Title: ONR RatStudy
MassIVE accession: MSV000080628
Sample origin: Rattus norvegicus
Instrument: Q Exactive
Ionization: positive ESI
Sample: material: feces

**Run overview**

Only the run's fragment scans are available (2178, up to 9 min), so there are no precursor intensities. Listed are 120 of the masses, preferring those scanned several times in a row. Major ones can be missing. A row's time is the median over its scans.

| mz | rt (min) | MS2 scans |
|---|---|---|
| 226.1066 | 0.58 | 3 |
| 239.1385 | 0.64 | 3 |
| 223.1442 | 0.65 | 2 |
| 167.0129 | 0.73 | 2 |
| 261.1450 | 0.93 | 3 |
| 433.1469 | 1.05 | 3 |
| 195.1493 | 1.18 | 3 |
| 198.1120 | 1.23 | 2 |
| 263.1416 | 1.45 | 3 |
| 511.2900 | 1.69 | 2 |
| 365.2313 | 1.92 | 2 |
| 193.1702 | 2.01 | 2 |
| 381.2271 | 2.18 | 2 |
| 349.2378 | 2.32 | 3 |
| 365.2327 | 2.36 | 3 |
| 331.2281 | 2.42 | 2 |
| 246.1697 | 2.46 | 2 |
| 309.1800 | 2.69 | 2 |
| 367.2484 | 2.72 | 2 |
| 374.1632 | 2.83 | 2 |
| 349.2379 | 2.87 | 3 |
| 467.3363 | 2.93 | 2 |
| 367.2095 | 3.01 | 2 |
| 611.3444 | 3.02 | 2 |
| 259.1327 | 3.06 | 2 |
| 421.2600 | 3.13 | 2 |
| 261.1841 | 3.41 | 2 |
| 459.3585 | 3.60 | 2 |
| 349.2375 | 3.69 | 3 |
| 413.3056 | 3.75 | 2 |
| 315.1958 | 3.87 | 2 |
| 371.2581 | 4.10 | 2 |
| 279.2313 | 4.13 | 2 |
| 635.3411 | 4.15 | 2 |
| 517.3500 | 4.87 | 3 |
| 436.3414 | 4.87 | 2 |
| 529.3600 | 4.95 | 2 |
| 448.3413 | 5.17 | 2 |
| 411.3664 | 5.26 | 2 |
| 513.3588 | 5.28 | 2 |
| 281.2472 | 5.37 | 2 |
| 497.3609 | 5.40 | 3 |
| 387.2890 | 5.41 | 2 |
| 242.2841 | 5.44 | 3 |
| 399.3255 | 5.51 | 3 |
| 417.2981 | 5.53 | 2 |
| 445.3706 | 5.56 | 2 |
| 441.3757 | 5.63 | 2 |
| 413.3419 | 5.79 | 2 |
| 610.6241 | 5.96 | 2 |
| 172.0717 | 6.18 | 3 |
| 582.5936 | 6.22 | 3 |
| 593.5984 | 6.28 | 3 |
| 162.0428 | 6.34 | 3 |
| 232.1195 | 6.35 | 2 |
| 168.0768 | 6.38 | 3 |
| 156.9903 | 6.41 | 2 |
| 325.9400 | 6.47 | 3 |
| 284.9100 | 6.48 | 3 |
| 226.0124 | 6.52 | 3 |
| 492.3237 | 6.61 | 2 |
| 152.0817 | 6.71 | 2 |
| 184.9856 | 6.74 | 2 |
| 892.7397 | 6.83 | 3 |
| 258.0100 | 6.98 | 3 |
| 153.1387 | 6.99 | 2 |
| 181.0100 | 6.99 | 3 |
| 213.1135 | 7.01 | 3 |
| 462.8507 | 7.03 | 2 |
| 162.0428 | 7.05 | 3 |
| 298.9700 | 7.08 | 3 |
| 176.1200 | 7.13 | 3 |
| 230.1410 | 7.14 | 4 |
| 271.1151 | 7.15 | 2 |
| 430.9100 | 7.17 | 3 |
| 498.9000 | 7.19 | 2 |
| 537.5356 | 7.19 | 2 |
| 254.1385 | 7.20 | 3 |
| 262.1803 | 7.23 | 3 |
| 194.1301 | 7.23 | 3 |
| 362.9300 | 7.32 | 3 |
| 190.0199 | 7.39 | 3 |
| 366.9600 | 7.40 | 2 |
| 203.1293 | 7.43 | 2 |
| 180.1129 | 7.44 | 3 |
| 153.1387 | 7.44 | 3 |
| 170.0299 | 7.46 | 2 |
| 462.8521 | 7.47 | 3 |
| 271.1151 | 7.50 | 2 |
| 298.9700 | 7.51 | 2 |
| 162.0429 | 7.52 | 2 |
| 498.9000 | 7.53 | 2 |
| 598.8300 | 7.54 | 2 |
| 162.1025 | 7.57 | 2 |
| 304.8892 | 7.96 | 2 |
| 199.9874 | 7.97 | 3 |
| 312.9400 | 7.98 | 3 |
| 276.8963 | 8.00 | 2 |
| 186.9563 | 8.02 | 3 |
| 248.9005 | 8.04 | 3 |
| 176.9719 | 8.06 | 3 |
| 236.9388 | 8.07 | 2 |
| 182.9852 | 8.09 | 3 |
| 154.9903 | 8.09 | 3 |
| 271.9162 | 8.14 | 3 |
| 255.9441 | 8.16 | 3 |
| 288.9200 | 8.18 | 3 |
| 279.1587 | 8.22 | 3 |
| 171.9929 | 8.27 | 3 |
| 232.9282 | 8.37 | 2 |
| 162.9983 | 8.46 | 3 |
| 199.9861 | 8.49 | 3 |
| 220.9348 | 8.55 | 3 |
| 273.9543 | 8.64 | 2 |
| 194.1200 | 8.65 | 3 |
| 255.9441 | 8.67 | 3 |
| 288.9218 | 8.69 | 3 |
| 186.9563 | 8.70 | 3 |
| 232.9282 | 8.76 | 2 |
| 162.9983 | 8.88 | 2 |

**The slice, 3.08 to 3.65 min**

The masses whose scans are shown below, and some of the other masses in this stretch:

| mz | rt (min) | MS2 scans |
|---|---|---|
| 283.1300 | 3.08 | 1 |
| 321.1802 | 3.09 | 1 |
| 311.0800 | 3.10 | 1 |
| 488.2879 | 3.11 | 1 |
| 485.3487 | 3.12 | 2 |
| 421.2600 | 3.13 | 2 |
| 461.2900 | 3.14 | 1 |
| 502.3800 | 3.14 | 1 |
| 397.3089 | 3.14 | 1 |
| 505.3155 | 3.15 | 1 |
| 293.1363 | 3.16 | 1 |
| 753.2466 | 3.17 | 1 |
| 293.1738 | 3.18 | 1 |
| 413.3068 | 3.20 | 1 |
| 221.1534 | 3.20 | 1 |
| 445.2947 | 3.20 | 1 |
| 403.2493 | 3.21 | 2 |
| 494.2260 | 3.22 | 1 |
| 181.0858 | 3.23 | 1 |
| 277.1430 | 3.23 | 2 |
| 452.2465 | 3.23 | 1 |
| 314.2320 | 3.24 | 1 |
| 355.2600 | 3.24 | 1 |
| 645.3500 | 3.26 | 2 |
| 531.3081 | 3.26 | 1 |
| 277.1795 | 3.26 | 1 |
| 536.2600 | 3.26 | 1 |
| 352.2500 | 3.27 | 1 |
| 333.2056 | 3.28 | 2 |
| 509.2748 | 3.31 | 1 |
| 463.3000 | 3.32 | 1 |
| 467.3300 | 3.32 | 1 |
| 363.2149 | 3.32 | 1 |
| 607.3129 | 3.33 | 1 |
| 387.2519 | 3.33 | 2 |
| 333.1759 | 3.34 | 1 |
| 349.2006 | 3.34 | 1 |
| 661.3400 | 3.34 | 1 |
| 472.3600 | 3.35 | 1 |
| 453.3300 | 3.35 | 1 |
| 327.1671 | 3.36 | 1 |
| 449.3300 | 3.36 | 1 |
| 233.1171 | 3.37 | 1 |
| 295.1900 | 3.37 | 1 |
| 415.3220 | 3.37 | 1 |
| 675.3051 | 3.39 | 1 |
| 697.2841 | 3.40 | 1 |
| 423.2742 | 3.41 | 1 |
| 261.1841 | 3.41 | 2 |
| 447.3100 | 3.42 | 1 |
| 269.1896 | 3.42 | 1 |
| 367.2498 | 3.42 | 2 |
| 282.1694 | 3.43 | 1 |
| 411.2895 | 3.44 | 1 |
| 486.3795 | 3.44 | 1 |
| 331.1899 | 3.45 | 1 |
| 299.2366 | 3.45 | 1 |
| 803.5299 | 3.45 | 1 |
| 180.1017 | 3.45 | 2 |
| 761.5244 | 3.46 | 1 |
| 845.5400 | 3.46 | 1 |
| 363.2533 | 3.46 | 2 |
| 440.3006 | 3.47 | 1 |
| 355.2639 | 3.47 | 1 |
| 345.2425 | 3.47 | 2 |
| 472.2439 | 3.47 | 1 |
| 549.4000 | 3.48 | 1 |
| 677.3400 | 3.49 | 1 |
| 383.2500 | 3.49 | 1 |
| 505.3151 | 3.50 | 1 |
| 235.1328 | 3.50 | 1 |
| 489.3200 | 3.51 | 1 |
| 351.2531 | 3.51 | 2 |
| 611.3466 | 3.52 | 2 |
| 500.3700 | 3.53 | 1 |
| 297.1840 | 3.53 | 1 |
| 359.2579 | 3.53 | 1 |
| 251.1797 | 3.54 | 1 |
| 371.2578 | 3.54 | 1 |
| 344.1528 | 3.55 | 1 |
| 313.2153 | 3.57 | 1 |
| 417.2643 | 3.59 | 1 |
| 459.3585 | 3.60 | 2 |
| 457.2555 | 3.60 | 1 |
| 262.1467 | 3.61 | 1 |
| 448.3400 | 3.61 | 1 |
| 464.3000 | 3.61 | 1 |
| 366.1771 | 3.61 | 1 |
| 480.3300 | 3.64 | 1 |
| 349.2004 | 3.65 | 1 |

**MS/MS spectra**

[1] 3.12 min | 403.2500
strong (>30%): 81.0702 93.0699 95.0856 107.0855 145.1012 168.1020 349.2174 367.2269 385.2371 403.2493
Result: Level 3: C24H34O5 | [M+H]+ | Dehydrocholic acid or isomer | CC(CCC(=O)O)C1CCC2C3C(=O)CC4CC(=O)CCC4(C)C3CC(=O)C12C.
Peak formulas, by exact mass:
  403.2493: C24H35O5+ (precursor)
  385.2371: C24H33O4+
  367.2269: C24H31O3+
  349.2174: C24H29O2+
  145.1012: C11H13+
  107.0855: C8H11+
  95.0856: C7H11+
  93.0699: C7H9+
  81.0702: C6H9+

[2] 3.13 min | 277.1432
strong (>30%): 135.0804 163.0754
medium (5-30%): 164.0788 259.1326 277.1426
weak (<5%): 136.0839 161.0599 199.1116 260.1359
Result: Ion formula C16H21O4+; adduct and structure open.
Peak formulas, by exact mass:
  277.1426: C16H21O4+ (precursor)
  259.1326: C16H19O3+
  163.0754: C10H11O2+
  161.0599: C10H9O2+
  135.0804: C9H11O+

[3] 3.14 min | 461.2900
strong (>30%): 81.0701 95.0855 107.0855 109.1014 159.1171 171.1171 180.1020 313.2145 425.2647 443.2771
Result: Best ion formula, uncertain: C27H41O6+.
Peak formulas, by exact mass:
  443.2771: C27H39O5+
  313.2145: C21H29O2+
  171.1171: C13H15+
  159.1171: C12H15+
  109.1014: C8H13+
  107.0855: C8H11+
  95.0855: C7H11+
  81.0701: C6H9+

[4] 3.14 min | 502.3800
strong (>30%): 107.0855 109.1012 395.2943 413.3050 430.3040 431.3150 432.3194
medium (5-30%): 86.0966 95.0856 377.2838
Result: By mass alone: 109.1012 C8H13+, 107.0855 C8H11+, 95.0856 C7H11+, 86.0966 C5H12N+.

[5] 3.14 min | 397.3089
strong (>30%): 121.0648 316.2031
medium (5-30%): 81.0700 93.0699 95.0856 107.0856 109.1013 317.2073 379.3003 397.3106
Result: Best ion formula, uncertain: C27H41O2+.
Peak formulas, by exact mass:
  397.3106: C27H41O2+ (precursor)
  379.3003: C27H39O+
  121.0648: C8H9O+
  109.1013: C8H13+
  107.0856: C8H11+
  95.0856: C7H11+
  93.0699: C7H9+
  81.0700: C6H9+

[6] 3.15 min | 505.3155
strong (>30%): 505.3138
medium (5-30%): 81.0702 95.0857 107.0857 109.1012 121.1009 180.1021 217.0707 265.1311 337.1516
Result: By mass alone: 109.1012 C8H13+, 107.0857 C8H11+, 95.0857 C7H11+, 81.0702 C6H9+.

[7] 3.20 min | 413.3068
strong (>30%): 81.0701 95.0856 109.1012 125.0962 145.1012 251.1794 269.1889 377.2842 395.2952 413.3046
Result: Ion formula C27H41O3+; adduct and structure open.
Peak formulas, by exact mass:
  413.3046: C27H41O3+ (precursor)
  395.2952: C27H39O2+
  377.2842: C27H37O+
  269.1889: C19H25O+
  251.1794: C19H23+
  145.1012: C11H13+
  125.0962: C8H13O+
  109.1012: C8H13+
  95.0856: C7H11+
  81.0701: C6H9+
Structure candidates, most likely first:
  Calcipotriol, C=C1C(=CC=C2CCCC3(C)C2CCC3C(C)C=CC(O)C2CC2)CC(O)CC1O as [M+H]+: 11%
  CC(C)(O)CCC(O)C(C)(O)C1CCC2=C3C=CC4CC(O)C(O)CC4(C)C3CCC21C as [M+H-2H2O]+: 5%
  CC(C)(O)CC=CC(C)(O)C1CCC2(O)C3=CCC4CC(O)C(O)CC4(C)C3CCC12C as [M+H-2H2O]+: 4%
  none of these: 80%

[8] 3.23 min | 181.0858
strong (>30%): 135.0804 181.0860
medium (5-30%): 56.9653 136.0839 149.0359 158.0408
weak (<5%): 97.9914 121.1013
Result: C10H13O3+; most likely C10H12O3 as [M+H]+. No structure assigned.
Peak formulas, by exact mass:
  181.0860: C10H13O3+ (precursor)
  135.0804: C9H11O+

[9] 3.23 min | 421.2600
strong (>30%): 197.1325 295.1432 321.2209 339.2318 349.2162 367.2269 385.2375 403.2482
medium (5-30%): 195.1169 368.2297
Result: C24H37O6+; most likely C24H36O6 as [M+H]+. No structure assigned.
Peak formulas, by exact mass:
  403.2482: C24H35O5+
  385.2375: C24H33O4+
  367.2269: C24H31O3+
  349.2162: C24H29O2+
  339.2318: C23H31O2+
  321.2209: C23H29O+
  197.1325: C15H17+
  195.1169: C15H15+

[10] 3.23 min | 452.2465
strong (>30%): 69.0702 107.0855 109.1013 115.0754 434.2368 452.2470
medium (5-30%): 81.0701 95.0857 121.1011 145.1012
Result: Losses from the precursor: H2O to 434.2368. Tentative formulas, best first: C20H38NO10+ 0.53; C24H38NO5S+ 0.27. If C20H38NO10+: assigned product ions: 434.2368 C20H36NO9+, 145.1012 C11H13+, 115.0754 C6H11O2+, 109.1013 C8H13+, 107.0855 C8H11+, 95.0857 C7H11+, 81.0701 C6H9+, 69.0702 C5H9+.

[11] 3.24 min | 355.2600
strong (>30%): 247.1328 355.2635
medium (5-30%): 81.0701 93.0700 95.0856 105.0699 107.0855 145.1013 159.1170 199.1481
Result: Ion formula C24H35O2+; adduct and structure open.
Peak formulas, by exact mass:
  355.2635: C24H35O2+ (precursor)
  199.1481: C15H19+
  159.1170: C12H15+
  145.1013: C11H13+
  107.0855: C8H11+
  105.0699: C8H9+
  95.0856: C7H11+
  93.0700: C7H9+
  81.0701: C6H9+
Structure candidates for C24H38O4 [M+H-2H2O]+, most likely first:
  12alpha-hydroxy-3-oxo-5beta-cholan-24-oate, CC(CCC(=O)O)C1CCC2C3CCC4CC(=O)CCC4(C)C3CC(O)C12C: 7%
  CC(CCC(=O)O)C1CCC2C3CC(=O)C4CC(O)CCC4(C)C3CCC12C: 6%
  none of these: 87%

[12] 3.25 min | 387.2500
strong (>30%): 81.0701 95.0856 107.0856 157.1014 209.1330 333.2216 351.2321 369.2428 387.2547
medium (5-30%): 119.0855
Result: Best ion formula, uncertain: C24H35O4+. Likely class: Steroids and steroid derivatives. A better scan would help confirm this.
Peak formulas, by exact mass:
  387.2547: C24H35O4+ (precursor)
  369.2428: C24H33O3+
  351.2321: C24H31O2+
  333.2216: C24H29O+
  209.1330: C16H17+
  157.1014: C12H13+
  119.0855: C9H11+
  107.0856: C8H11+
  95.0856: C7H11+
  81.0701: C6H9+
Structure candidates, most likely first:
  CC(C=CC(=O)O)C1CCC2C3C(=O)C=C4CC(O)CCC4(C)C3CCC12C as [M+H]+ (in silico): 11%
  2beta,3beta-Dihydroxy-6-oxo-5alpha-chol-7-en-24-oic acid, CC(CCC(=O)O)C1CCC2C3=CC(=O)C4CC(O)C(O)CC4(C)C3CCC21C as [M+H-H2O]+: 3%
  none of these: 86%

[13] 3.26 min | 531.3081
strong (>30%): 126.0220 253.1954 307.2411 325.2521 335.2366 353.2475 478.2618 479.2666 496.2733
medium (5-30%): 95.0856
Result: [M+NH4]+ of C26H43NO7S; best candidate, uncertain: CC(C=CC(=O)NCCS(=O)(=O)O)C1CCC2C3C(O)C(O)C4CC(O)CCC4(C)C3CCC12C.
Peak formulas, by exact mass:
  496.2733: C26H42NO6S+
  478.2618: C26H40NO5S+
  325.2521: C23H33O+
  253.1954: C19H25+
  126.0220: C2H8NO3S+
  95.0856: C7H11+
Structure candidates for C26H43NO7S [M+NH4]+, most likely first:
  CC(C=CC(=O)NCCS(=O)(=O)O)C1CCC2C3C(O)C(O)C4CC(O)CCC4(C)C3CCC12C: 60%
  none of these: 40%

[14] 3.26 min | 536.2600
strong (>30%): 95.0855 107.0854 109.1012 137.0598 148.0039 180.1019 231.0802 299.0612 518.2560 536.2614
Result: Comes out with scan 13, and together they fit one molecule, C26H43NO7S, as [M+NH4]+ there and [M+Na]+ here. From this scan alone: By mass alone: 109.1012 C8H13+, 107.0854 C8H11+, 95.0855 C7H11+.

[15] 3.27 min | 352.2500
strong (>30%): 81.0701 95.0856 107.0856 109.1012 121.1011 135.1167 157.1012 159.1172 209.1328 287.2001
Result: Best ion formula, uncertain: C20H34NO4+.
Peak formulas, by exact mass:
  287.2001: C19H27O2+
  159.1172: C12H15+
  157.1012: C12H13+
  135.1167: C10H15+
  109.1012: C8H13+
  107.0856: C8H11+
  95.0856: C7H11+
  81.0701: C6H9+

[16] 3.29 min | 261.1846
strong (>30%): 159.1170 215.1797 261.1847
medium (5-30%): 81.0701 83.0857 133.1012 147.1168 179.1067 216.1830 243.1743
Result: Ion formula C17H25O2+; adduct and structure open.
Peak formulas, by exact mass:
  261.1847: C17H25O2+ (precursor)
  243.1743: C17H23O+
  215.1797: C16H23+
  179.1067: C11H15O2+
  159.1170: C12H15+
  147.1168: C11H15+
  133.1012: C10H13+
  83.0857: C6H11+
  81.0701: C6H9+

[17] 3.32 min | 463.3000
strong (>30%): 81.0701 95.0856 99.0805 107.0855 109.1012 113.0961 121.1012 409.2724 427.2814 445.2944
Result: Losses from the precursor: 2 H2O to 427.2814. By mass alone: 109.1012 C8H13+, 107.0855 C8H11+, 95.0856 C7H11+, 81.0701 C6H9+.

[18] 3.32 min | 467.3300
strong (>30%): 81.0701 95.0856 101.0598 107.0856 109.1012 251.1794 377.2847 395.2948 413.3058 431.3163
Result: By mass alone: 109.1012 C8H13+, 107.0856 C8H11+, 95.0856 C7H11+, 81.0701 C6H9+. Tentative formulas, best first: C27H48O4P+ 0.09.

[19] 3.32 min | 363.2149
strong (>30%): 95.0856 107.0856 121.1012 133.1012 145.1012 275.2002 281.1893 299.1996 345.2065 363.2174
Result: C21H31O5+; most likely C21H30O5 as [M+H]+. No structure assigned.
Peak formulas, by exact mass:
  363.2174: C21H31O5+ (precursor)
  345.2065: C21H29O4+
  299.1996: C20H27O2+
  281.1893: C20H25O+
  275.2002: C18H27O2+
  145.1012: C11H13+
  133.1012: C10H13+
  107.0856: C8H11+
  95.0856: C7H11+
Structure candidates for C21H30O5 [M+H]+, most likely first:
  CC12CCC3C4(C)CCCC(C)(C(=O)O)C4CCC3(C1)C(C(=O)O)C2=O: 7%
  CC(=O)C1CCC2C3CCC4CC(O)CCC4(C)C3C(=O)CC12C(=O)O: 4%
  none of these: 89%

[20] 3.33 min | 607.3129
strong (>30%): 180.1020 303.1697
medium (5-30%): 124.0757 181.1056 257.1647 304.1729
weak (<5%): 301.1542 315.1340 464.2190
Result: C33H43N4O7+; most likely C33H42N4O7 as [M+H]+. No structure assigned.
Peak formulas, by exact mass:
  303.1697: C17H23N2O3+
  301.1542: C17H21N2O3+
  257.1647: C16H21N2O+
  180.1020: C10H14NO2+
  124.0757: C7H10NO+

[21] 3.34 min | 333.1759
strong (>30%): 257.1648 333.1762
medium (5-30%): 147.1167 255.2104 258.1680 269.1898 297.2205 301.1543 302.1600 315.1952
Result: Best ion formula, uncertain: C16H26N2NaO4+. This spectrum alone may not be enough to confirm it.
Peak formulas, by exact mass:
  333.1762: C16H26N2NaO4+ (precursor)
  302.1600: C15H23N2NaO3+•
  301.1543: C15H22N2NaO3+
  257.1648: C16H21N2O+
  147.1167: C11H15+

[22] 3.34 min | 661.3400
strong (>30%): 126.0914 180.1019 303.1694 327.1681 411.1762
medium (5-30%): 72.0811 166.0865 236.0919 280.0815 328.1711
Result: Best ion formula, uncertain: C33H49N4O10+.
Peak formulas, by exact mass:
  411.1762: C19H27N2O8+
  303.1694: C17H23N2O3+
  280.0815: C13H14NO6+
  236.0919: C12H14NO4+
  180.1019: C10H14NO2+
  166.0865: C9H12NO2+
  126.0914: C7H12NO+
  72.0811: C4H10N+

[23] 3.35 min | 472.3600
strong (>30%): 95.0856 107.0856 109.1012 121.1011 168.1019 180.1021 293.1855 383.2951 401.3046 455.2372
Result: Best ion formula, uncertain: C26H50NO6+.
Peak formulas, by exact mass:
  401.3046: C26H41O3+
  383.2951: C26H39O2+
  180.1021: C10H14NO2+
  168.1019: C9H14NO2+
  109.1012: C8H13+
  107.0856: C8H11+
  95.0856: C7H11+

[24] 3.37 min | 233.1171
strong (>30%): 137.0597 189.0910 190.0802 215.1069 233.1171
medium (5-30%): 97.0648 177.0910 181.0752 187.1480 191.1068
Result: Ion formula C14H17O3+; adduct and structure open.
Peak formulas, by exact mass:
  233.1171: C14H17O3+ (precursor)
  215.1069: C14H15O2+
  191.1068: C12H15O2+
  189.0910: C12H13O2+
  177.0910: C11H13O2+
  137.0597: C8H9O2+
  97.0648: C6H9O+

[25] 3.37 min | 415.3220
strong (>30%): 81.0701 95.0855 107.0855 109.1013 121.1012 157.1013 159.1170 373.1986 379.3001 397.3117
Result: Level 3: related to the [M+H]+ ion of Solasodine, CC1CCC2(NC1)OC1CC3C4CC=C5CC(O)CCC5(C)C4CCC3(C)C1C2C, with +O -HN (+0.9840 Da). (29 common, 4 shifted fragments) That gives C27H42O3 ([M+H]+). Treat the relationship as a lead only.
Peak formulas, by exact mass:
  397.3117: C27H41O2+
  159.1170: C12H15+
  157.1013: C12H13+
  109.1013: C8H13+
  107.0855: C8H11+
  95.0855: C7H11+
  81.0701: C6H9+

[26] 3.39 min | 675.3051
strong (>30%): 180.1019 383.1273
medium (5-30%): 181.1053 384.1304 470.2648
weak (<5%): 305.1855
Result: Best ion formula, uncertain: C34H44N4NaO9+. This ion alone may not settle the call.
Peak formulas, by exact mass:
  180.1019: C10H14NO2+

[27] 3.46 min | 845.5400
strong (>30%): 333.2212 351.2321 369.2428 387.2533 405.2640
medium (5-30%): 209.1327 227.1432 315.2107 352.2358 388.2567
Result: Ion formula C48H77O12+; adduct and structure open.
Peak formulas, by exact mass:
  405.2640: C24H37O5+
  387.2533: C24H35O4+
  369.2428: C24H33O3+
  351.2321: C24H31O2+
  333.2212: C24H29O+
  315.2107: C24H27+
  227.1432: C16H19O+
  209.1327: C16H17+

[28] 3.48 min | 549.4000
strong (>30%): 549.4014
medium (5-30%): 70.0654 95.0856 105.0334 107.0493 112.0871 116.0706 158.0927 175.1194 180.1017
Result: C30H53N4O5+; most likely C30H52N4O5 as [M+H]+. No structure assigned.
Peak formulas, by exact mass:
  549.4014: C30H53N4O5+ (precursor)
  180.1017: C10H14NO2+
  175.1194: C6H15N4O2+
  158.0927: C6H12N3O2+
  116.0706: C5H10NO2+
  112.0871: C5H10N3+
  107.0493: C7H7O+
  105.0334: C7H5O+
  95.0856: C7H11+
  70.0654: C4H8N+

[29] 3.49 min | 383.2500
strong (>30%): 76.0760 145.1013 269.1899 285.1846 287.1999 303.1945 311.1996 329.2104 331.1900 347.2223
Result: By mass alone: 145.1013 C11H13+, 76.0760 C3H10NO+.

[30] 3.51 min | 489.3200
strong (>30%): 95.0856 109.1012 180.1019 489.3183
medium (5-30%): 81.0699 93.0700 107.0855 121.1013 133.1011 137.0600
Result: C27H46NaO6+; most likely C27H46O6 as [M+Na]+. No structure assigned.
Peak formulas, by exact mass:
  489.3183: C27H46NaO6+ (precursor)
  137.0600: C8H9O2+
  133.1011: C10H13+
  109.1012: C8H13+
  107.0855: C8H11+
  95.0856: C7H11+
  93.0700: C7H9+
  81.0699: C6H9+

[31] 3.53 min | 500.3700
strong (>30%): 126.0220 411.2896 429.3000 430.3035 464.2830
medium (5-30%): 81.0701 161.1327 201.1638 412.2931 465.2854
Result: By mass alone: 161.1327 C12H17+, 81.0701 C6H9+.

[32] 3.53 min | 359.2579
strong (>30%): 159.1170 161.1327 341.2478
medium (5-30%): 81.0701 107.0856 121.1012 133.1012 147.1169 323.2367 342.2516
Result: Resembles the [M+H-2H2O]+ spectrum of Muricholic acid (CC(CCC(=O)O)C1CCC2C3C(O)C(O)C4CC(O)CCC4(C)C3CCC12C, m/z 373.2737); the precursor differs by -CH2. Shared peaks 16, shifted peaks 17. That gives C23H35O3+. The scaffold is a hypothesis.
Peak formulas, by exact mass:
  341.2478: C23H33O2+
  323.2367: C23H31O+
  161.1327: C12H17+
  159.1170: C12H15+
  147.1169: C11H15+
  133.1012: C10H13+
  107.0856: C8H11+
  81.0701: C6H9+

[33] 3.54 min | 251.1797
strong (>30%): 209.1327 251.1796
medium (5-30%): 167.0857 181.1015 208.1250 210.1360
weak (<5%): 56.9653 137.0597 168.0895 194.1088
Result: Ion formula C19H23+; adduct and structure open. A better scan would help confirm this.
Peak formulas, by exact mass:
  251.1796: C19H23+ (precursor)
  209.1327: C16H17+
  181.1015: C14H13+
  167.0857: C13H11+

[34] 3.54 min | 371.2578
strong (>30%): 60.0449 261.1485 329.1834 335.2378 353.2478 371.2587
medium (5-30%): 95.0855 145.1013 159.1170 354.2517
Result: C24H35O3+; most likely C24H38O5 as [M+H-2H2O]+. No structure assigned.
Peak formulas, by exact mass:
  371.2587: C24H35O3+ (precursor)
  353.2478: C24H33O2+
  335.2378: C24H31O+
  261.1485: C16H21O3+
  159.1170: C12H15+
  145.1013: C11H13+
  95.0855: C7H11+
Structure candidates for C24H38O5 [M+H-2H2O]+, most likely first:
  7-Ketodeoxycholic acid, CC(CCC(=O)O)C1CCC2C3C(=O)CC4CC(O)CCC4(C)C3CC(O)C12C: 25%
  3alpha,12beta-Dihydroxy-11-oxo-5beta-cholan-24-oic Acid, CC(CCC(=O)O)C1CCC2C3CCC4CC(O)CCC4(C)C3C(=O)C(O)C12C: 5%
  none of these: 70%

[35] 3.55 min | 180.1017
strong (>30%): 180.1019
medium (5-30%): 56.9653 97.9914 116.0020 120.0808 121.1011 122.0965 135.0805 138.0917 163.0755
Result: C10H14NO2+; most likely C10H13NO2 as [M+H]+. No structure assigned.
Peak formulas, by exact mass:
  180.1019: C10H14NO2+ (precursor)
  163.0755: C10H11O2+
  138.0917: C8H12NO+
  135.0805: C9H11O+
  122.0965: C8H12N+
  120.0808: C8H10N+

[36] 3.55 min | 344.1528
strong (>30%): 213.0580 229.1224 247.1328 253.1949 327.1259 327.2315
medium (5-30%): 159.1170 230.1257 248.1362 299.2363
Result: C16H26NO5S+; most likely C16H22O5S as [M+NH4]+. No structure assigned.
Peak formulas, by exact mass:
  327.1259: C16H23O5S+
  247.1328: C15H19O3+
  229.1224: C15H17O2+
  213.0580: C10H13O3S+
  159.1170: C12H15+

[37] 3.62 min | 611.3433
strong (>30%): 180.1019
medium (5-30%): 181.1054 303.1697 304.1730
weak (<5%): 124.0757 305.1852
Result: Best ion formula, uncertain: C33H47N4O7+.
Peak formulas, by exact mass:
  305.1852: C17H25N2O3+
  303.1697: C17H23N2O3+
  180.1019: C10H14NO2+

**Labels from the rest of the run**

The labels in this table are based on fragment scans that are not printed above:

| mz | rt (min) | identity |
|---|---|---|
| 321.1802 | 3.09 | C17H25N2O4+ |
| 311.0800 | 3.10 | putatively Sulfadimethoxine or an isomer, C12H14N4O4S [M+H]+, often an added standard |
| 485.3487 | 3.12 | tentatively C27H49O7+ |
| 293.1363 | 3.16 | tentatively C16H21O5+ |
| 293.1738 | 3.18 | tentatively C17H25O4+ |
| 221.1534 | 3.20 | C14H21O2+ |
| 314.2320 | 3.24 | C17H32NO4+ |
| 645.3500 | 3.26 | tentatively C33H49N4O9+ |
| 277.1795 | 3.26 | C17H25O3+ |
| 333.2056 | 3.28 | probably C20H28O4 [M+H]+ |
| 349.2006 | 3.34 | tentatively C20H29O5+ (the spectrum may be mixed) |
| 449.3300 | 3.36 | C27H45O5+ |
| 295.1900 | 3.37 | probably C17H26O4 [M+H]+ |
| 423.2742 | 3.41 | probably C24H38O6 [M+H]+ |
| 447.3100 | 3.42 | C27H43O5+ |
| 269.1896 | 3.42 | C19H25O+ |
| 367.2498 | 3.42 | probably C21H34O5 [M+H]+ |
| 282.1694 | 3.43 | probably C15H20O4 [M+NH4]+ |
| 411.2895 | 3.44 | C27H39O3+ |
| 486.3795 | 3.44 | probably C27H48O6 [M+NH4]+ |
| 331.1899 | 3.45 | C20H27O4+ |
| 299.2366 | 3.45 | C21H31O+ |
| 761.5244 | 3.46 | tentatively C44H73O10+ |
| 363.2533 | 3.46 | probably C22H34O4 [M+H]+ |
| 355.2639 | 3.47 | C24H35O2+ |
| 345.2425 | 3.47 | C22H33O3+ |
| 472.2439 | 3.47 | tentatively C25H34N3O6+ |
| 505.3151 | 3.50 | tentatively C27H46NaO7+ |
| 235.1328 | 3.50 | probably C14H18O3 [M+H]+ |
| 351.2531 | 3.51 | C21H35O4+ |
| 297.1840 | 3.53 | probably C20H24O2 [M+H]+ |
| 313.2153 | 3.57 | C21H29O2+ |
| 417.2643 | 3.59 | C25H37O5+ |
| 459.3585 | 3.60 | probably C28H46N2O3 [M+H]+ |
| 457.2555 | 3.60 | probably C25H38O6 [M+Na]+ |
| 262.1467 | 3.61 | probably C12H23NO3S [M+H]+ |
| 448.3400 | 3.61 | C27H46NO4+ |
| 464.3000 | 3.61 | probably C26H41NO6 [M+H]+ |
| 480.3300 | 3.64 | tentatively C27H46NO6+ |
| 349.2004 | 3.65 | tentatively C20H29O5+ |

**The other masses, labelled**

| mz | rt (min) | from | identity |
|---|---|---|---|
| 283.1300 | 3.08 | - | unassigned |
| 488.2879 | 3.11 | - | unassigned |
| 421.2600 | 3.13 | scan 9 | probably C24H36O6 [M+H]+ |
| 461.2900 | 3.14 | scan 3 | tentatively C27H41O6+ |
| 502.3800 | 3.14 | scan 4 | unassigned |
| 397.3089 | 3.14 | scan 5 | tentatively C27H41O2+ |
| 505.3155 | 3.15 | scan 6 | unassigned |
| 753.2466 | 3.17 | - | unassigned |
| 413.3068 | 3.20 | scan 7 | C27H41O3+ |
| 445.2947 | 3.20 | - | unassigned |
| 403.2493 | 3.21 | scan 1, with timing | tentatively Dehydrocholic acid or an isomer, C24H34O5 [M+H]+, though it may just be [M+H-H2O]+ of the molecule that gives 421.2600 (C24H36O6) |
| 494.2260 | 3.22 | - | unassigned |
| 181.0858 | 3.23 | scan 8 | probably C10H12O3 [M+H]+ |
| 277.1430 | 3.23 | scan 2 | C16H21O4+ |
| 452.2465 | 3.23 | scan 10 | unassigned |
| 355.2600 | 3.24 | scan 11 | C24H35O2+ |
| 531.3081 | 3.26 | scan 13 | tentatively CC(C=CC(=O)NCCS(=O)(=O)O)C1CCC2C3C(O)C(O)C4CC(O)CCC4(C)C3CCC12C, C26H43NO7S [M+NH4]+ |
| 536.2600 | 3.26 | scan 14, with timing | probably [M+Na]+ of the molecule that gives 531.3081 (C26H43NO7S) |
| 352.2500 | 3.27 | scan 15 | tentatively C20H34NO4+ |
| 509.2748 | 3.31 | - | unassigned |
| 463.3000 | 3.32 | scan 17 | unassigned |
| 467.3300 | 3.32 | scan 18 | unassigned |
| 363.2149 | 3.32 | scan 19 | probably C21H30O5 [M+H]+ |
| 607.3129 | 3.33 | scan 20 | probably C33H42N4O7 [M+H]+ |
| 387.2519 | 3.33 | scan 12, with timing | probably [M+H-2H2O]+ of the molecule that gives 423.2742 (C24H38O6) |
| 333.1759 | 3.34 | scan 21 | tentatively C16H26N2NaO4+ |
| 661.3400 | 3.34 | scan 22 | tentatively C33H49N4O10+ |
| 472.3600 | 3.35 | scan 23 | tentatively C26H50NO6+ |
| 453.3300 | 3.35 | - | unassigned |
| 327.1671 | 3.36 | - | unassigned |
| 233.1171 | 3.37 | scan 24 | C14H17O3+ |
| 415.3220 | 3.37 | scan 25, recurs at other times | probably C27H42O3 [M+H]+ (perhaps background, or a peak's tail) |
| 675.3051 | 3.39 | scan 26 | tentatively C34H44N4NaO9+ |
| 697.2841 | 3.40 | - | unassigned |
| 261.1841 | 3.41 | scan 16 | C17H25O2+ |
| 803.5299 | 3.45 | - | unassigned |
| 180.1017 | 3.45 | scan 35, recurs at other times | probably C10H13NO2 [M+H]+ (perhaps background, or a peak's tail) |
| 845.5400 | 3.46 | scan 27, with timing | probably [2M+H]+ of the molecule that gives 423.2742 (C24H38O6) |
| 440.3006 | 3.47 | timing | probably [M+NH4]+ of the molecule that gives 423.2742 (C24H38O6) |
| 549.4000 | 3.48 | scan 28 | probably C30H52N4O5 [M+H]+ |
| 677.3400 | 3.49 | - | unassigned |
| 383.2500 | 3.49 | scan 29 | unassigned |
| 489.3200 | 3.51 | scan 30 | probably C27H46O6 [M+Na]+ |
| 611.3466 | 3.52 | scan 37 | tentatively C33H47N4O7+ |
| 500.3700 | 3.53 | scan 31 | unassigned |
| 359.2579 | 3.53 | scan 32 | C23H35O3+ |
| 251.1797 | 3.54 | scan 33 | probably C19H23+ |
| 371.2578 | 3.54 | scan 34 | probably C24H38O5 [M+H-2H2O]+ |
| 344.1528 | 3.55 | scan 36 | probably C16H22O5S [M+NH4]+ |
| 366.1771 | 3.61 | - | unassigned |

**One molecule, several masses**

- At 3.26 min, 2 masses probably come from one molecule, tentatively CC(C=CC(=O)NCCS(=O)(=O)O)C1CCC2C3C(O)C(O)C4CC(O)CCC4(C)C3CCC12C (C26H43NO7S): 531.3081 [M+NH4]+ and 536.2600 [M+Na]+.
- At 3.41 min, 4 masses probably come from one molecule, C24H38O6: 423.2742 [M+H]+, 440.3006 [M+NH4]+, 387.2519 [M+H-2H2O]+ and 845.5400 [2M+H]+.